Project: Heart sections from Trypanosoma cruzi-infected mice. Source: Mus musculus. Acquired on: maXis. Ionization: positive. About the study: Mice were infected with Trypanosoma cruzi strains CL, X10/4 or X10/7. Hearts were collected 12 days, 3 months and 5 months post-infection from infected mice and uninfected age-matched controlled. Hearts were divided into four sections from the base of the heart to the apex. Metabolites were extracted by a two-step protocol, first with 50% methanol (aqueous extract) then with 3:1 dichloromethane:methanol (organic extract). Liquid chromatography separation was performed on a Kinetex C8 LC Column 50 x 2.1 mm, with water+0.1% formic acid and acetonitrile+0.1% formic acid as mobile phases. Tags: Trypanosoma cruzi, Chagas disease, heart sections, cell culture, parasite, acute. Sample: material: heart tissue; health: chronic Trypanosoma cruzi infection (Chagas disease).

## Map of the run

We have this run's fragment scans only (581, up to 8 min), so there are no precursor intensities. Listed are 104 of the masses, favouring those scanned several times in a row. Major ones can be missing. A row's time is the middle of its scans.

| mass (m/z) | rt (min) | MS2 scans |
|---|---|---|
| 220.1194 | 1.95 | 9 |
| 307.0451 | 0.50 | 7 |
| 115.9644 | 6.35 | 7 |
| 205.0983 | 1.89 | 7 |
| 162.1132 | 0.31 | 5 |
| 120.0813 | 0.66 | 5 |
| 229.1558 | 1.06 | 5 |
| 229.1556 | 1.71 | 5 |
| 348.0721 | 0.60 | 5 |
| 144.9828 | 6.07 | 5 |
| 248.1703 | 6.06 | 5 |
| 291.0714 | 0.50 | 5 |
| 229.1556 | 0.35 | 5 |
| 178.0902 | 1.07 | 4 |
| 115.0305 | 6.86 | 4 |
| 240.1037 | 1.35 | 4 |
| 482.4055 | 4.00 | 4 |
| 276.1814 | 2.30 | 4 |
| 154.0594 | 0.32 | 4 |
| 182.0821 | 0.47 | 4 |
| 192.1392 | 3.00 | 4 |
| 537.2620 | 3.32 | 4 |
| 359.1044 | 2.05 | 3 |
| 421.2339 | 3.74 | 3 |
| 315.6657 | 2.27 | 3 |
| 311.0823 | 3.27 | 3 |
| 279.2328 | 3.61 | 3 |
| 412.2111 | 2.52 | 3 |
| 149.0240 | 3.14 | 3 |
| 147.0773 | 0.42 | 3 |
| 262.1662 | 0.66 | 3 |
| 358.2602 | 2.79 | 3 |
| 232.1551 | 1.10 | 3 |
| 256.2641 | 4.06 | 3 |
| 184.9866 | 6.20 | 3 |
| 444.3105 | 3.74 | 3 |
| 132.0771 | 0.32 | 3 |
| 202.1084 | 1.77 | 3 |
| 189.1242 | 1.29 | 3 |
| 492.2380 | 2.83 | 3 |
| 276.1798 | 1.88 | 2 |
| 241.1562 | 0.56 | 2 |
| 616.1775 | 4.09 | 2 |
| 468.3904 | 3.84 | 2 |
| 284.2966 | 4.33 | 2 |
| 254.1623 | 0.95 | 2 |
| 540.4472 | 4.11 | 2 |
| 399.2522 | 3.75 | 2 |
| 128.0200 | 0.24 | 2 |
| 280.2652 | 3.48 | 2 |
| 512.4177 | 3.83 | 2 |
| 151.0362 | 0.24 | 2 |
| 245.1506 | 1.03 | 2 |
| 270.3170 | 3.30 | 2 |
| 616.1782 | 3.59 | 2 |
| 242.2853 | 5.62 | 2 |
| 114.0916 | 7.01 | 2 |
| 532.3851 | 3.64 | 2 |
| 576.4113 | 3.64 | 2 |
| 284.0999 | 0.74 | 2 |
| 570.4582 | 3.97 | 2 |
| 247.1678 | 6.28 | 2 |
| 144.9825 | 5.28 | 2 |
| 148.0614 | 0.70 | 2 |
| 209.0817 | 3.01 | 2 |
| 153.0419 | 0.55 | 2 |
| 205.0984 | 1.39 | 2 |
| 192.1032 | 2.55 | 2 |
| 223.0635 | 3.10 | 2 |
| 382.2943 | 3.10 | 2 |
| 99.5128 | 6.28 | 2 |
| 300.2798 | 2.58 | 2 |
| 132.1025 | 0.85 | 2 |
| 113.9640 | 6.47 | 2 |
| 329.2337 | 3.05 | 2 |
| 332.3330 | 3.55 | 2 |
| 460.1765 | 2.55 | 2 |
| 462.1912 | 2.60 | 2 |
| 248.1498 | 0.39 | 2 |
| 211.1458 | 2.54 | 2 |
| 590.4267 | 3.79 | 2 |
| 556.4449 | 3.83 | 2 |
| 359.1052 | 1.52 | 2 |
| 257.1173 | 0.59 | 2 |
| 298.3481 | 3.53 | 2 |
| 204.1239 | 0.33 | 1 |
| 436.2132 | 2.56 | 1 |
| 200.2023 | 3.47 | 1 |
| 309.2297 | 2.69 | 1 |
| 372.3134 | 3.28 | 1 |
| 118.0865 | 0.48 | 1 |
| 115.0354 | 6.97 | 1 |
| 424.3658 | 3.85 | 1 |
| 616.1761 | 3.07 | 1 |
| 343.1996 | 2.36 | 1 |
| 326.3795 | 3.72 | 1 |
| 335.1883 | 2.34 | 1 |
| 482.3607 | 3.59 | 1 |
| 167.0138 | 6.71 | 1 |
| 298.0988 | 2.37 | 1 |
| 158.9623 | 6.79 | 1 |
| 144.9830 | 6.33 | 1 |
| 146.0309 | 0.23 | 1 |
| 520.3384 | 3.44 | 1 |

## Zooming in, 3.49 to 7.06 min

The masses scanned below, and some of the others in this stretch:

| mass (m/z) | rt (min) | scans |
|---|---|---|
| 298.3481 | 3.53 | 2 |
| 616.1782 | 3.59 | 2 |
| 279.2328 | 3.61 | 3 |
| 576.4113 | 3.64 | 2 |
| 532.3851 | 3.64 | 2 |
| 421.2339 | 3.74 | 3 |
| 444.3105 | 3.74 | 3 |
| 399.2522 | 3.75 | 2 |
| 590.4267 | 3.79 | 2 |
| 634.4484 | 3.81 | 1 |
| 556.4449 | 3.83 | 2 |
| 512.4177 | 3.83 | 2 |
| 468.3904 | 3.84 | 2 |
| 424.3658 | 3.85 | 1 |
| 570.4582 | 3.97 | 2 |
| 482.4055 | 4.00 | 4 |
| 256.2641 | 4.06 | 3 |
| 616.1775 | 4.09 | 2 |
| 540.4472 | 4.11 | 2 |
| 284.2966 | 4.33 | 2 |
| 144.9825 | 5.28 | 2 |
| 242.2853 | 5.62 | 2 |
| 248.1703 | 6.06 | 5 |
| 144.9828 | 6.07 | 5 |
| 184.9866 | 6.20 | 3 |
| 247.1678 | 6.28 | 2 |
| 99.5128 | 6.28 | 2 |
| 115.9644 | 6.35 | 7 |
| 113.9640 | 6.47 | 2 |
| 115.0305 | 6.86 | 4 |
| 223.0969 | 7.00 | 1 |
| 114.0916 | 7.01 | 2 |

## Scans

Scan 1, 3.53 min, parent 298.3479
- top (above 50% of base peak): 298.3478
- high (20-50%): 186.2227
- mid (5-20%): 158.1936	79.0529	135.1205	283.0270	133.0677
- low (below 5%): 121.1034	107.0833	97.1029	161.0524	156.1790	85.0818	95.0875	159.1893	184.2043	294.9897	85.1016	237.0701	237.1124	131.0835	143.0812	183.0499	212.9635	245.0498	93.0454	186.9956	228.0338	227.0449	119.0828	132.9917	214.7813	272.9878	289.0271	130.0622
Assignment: Ion formula probably C20H44N+.

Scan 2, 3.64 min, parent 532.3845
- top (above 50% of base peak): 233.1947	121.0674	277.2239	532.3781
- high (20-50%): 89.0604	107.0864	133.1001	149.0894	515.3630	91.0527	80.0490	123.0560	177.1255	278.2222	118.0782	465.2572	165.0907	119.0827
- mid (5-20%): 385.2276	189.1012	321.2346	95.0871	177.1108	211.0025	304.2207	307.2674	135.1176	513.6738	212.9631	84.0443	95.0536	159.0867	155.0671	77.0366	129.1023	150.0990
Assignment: Fragments with one fitting formula: 135.1176 C10H15+, 107.0864 C8H11+, 95.0871 C7H11+, 89.0604 C4H9O2+. Formula: undetermined. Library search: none.

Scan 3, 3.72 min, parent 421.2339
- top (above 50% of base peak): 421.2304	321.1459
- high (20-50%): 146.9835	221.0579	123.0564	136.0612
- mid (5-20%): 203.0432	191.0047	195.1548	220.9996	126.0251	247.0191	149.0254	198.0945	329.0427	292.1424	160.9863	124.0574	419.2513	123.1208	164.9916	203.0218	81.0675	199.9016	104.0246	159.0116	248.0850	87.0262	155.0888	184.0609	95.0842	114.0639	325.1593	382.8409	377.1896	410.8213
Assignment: [M+Na]+ of C18H39O7P; best candidate, uncertain: Tri(butoxyethyl)phosphate, CCCCOCCOP(=O)(OCCOCCCC)OCCOCCCC. Likely class: Organic phosphoric acids and derivatives.
Chance of each structure for C18H39O7P [M+Na]+: Tri(butoxyethyl)phosphate, CCCCOCCOP(=O)(OCCOCCCC)OCCOCCCC (0.64) | other (0.36)
Assigned peaks: 164.9916 = C2H7NaO5P+ | 203.0432 = C6H13NaO4P+ | 321.1459 = C12H27NaO6P+ | 421.2304 = precursor

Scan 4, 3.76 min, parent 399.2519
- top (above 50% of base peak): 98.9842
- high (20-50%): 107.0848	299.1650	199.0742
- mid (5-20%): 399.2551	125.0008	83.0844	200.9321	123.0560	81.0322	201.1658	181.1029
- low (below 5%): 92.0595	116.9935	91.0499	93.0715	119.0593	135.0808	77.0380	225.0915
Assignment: Elutes with scan 3, and the two masses fit one molecule, C18H39O7P, as [M+Na]+ there and [M+H]+ here. [M+H]+ of C18H39O7P; best candidate, uncertain: Tri(butoxyethyl)phosphate, CCCCOCCOP(=O)(OCCOCCCC)OCCOCCCC. Likely class: Organic phosphoric acids and derivatives.
Chance of each structure for C18H39O7P [M+H]+: Tri(butoxyethyl)phosphate, CCCCOCCOP(=O)(OCCOCCCC)OCCOCCCC (0.71) | tris(6-hydroxyhexyl) phosphate, O=P(OCCCCCCO)(OCCCCCCO)OCCCCCCO (0.08) | tris[1-(2-methylpropoxy)ethyl] phosphate, CC(C)COC(C)OP(=O)(OC(C)OCC(C)C)OC(C)OCC(C)C (0.06) | tris[2-(2-methylpropoxy)ethyl] phosphate, CC(C)COCCOP(=O)(OCCOCC(C)C)OCCOCC(C)C (0.04) | other (0.11)
Assigned peaks: 77.0380 = C6H5+ | 81.0322 = C5H5O+ | 83.0844 = C6H11+ | 93.0715 = C7H9+ | 98.9842 = H4O4P+ | 107.0848 = C8H11+ | 125.0008 = C2H6O4P+ | 135.0808 = C9H11O+ | 181.1029 = C14H13+ | 201.1658 = C15H21+ | 299.1650 = C12H28O6P+ | 399.2551 = precursor

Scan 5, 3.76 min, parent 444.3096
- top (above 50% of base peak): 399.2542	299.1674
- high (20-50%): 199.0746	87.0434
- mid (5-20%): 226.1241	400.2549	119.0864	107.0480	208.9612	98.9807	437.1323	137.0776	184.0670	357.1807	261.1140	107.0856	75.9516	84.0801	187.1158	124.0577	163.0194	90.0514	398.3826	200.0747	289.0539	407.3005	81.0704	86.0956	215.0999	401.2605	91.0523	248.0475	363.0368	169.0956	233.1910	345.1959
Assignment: Mass differences fit C2H7N to 399.2542. Fragments with one fitting formula: 119.0864 C9H11+, 87.0434 C4H7O2+, 86.0956 C5H12N+, 84.0801 C5H10N+, 81.0704 C6H9+. Formula: undetermined. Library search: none.

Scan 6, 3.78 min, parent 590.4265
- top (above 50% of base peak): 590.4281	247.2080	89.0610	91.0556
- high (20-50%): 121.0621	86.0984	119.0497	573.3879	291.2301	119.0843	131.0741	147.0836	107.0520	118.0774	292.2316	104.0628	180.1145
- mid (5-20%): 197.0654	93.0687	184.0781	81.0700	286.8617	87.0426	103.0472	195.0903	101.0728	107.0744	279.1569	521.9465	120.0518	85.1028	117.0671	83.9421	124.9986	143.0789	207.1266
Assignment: Ion formula probably C31H60NO9+.
Assigned peaks: 81.0700 = C6H9+ | 85.1028 = C6H13+ | 87.0426 = C4H7O2+ | 91.0556 = C7H7+ | 93.0687 = C7H9+ | 119.0497 = C8H7O+ | 119.0843 = C9H11+ | 197.0654 = C6H13O7+ | 247.2080 = C17H27O+ | 279.1569 = C16H23O4+ | 291.2301 = C19H31O2+ | 590.4281 = precursor

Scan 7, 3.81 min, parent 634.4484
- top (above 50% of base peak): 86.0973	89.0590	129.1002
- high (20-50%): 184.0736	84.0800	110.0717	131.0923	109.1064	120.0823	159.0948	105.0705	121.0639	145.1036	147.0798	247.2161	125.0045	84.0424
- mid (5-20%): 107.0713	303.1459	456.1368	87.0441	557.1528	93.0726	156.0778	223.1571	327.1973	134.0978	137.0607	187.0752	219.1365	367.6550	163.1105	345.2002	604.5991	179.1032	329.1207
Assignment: Fragments with one fitting formula: 105.0705 C8H9+, 89.0590 C4H9O2+, 87.0441 C4H7O2+, 86.0973 C5H12N+, 84.0800 C5H10N+. Formula: undetermined. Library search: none.

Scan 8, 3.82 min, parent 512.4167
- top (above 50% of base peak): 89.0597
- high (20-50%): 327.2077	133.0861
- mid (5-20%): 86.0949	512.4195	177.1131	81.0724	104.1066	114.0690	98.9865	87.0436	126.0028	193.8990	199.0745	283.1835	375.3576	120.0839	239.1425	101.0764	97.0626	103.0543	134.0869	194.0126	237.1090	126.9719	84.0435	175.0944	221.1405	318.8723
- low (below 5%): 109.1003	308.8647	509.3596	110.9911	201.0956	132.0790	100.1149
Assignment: Fragments with one fitting formula: 104.1066 C5H14NO+, 89.0597 C4H9O2+, 87.0436 C4H7O2+, 86.0949 C5H12N+. Formula: undetermined. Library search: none.

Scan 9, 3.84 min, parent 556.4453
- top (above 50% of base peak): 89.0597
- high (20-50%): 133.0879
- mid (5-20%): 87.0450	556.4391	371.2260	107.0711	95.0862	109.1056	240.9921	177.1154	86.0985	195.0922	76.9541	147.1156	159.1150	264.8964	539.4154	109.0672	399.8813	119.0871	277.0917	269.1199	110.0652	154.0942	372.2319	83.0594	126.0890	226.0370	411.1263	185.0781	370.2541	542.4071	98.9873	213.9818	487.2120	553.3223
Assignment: Ion formula probably C28H62NO9+.
Assigned peaks: 87.0450 = C4H7O2+ | 89.0597 = C4H9O2+ | 95.0862 = C7H11+ | 107.0711 = C4H11O3+ | 119.0871 = C9H11+ | 147.1156 = C11H15+ | 371.2260 = C16H35O9+ | 539.4154 = C28H59O9+ | 556.4391 = precursor

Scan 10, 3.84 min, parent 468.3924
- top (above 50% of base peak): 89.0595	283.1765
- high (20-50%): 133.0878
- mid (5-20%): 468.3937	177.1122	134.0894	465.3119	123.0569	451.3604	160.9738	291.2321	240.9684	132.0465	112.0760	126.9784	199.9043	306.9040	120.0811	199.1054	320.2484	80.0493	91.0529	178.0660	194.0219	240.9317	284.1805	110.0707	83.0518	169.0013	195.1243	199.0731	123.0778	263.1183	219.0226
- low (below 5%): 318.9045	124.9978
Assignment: Ion formula probably C24H54NO7+. The call may need more than this one scan.
Assigned peaks: 91.0529 = C7H7+ | 195.1243 = C8H19O5+ | 283.1765 = C12H27O7+ | 451.3604 = C24H51O7+ | 468.3937 = precursor

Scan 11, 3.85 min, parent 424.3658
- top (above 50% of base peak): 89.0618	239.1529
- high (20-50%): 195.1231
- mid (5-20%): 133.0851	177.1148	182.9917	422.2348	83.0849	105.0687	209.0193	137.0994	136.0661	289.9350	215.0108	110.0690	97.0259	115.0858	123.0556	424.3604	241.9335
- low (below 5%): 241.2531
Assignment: Ion formula probably C22H50NO6+. A better scan would help confirm this. Much of the strong signal is not assigned to this ion.

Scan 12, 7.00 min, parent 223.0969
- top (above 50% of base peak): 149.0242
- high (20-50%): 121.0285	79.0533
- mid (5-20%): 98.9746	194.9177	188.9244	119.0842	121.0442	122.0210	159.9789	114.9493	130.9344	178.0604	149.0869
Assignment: Ion C12H15O4+, likely [M+H]+ of C12H14O4; structure open.
Chance of each structure for C12H14O4 [M+H]+: Diethyl phthalate, CCOC(=O)c1ccccc1C(=O)OCC (0.23) | Monobutyl phthalate, CCCCOC(=O)c1ccccc1C(=O)O (0.05) | other (0.72)
Assigned peaks: 79.0533 = C6H7+ | 119.0842 = C9H11+ | 121.0285 = C7H5O2+ | 149.0242 = C8H5O3+

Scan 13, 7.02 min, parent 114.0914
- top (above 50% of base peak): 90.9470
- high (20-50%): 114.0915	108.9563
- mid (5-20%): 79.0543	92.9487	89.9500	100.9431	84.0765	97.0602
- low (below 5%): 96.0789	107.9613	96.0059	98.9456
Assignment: Ion formula probably C6H12NO+. The call may need more than this one scan. Much of the strong signal is not assigned to this ion.

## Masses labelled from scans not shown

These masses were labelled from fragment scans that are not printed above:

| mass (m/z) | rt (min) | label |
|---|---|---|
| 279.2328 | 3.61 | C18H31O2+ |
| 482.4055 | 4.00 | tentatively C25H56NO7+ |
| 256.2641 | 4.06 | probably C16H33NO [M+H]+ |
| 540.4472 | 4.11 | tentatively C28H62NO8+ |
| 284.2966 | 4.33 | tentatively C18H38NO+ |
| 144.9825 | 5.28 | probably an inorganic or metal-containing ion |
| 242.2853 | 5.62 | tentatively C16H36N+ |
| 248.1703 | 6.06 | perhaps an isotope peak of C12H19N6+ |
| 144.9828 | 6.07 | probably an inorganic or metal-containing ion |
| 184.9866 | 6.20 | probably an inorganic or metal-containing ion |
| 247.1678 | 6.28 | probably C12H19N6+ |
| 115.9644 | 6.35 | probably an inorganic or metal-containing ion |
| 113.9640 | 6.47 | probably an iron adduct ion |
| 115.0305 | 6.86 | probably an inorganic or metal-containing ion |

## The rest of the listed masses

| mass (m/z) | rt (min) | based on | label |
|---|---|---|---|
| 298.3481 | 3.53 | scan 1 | tentatively C20H44N+ |
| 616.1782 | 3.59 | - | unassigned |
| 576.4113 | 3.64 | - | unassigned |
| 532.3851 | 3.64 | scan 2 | unassigned |
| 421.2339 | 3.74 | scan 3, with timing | probably [M+Na]+ of the molecule that gives 399.2522 (tentatively Tri(butoxyethyl)phosphate), usually a lab contaminant |
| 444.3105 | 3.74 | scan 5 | unassigned |
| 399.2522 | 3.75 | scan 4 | tentatively Tri(butoxyethyl)phosphate, C18H39O7P [M+H]+, usually a lab contaminant |
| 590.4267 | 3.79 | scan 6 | tentatively C31H60NO9+ |
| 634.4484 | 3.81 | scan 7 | unassigned |
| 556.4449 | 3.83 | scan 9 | tentatively C28H62NO9+ |
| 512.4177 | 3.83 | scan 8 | unassigned |
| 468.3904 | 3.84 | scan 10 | tentatively C24H54NO7+ |
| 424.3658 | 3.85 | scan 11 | tentatively C22H50NO6+ (the spectrum may be mixed) |
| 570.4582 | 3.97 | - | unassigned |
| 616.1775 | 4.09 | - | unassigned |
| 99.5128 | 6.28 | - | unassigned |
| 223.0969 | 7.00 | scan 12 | probably C12H14O4 [M+H]+ |
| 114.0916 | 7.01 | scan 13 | tentatively C6H12NO+ (the spectrum may be mixed) |

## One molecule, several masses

- At 3.75 min, 2 masses probably come from one molecule, tentatively Tri(butoxyethyl)phosphate (C18H39O7P), usually a lab contaminant: 399.2522 [M+H]+ and 421.2339 [M+Na]+.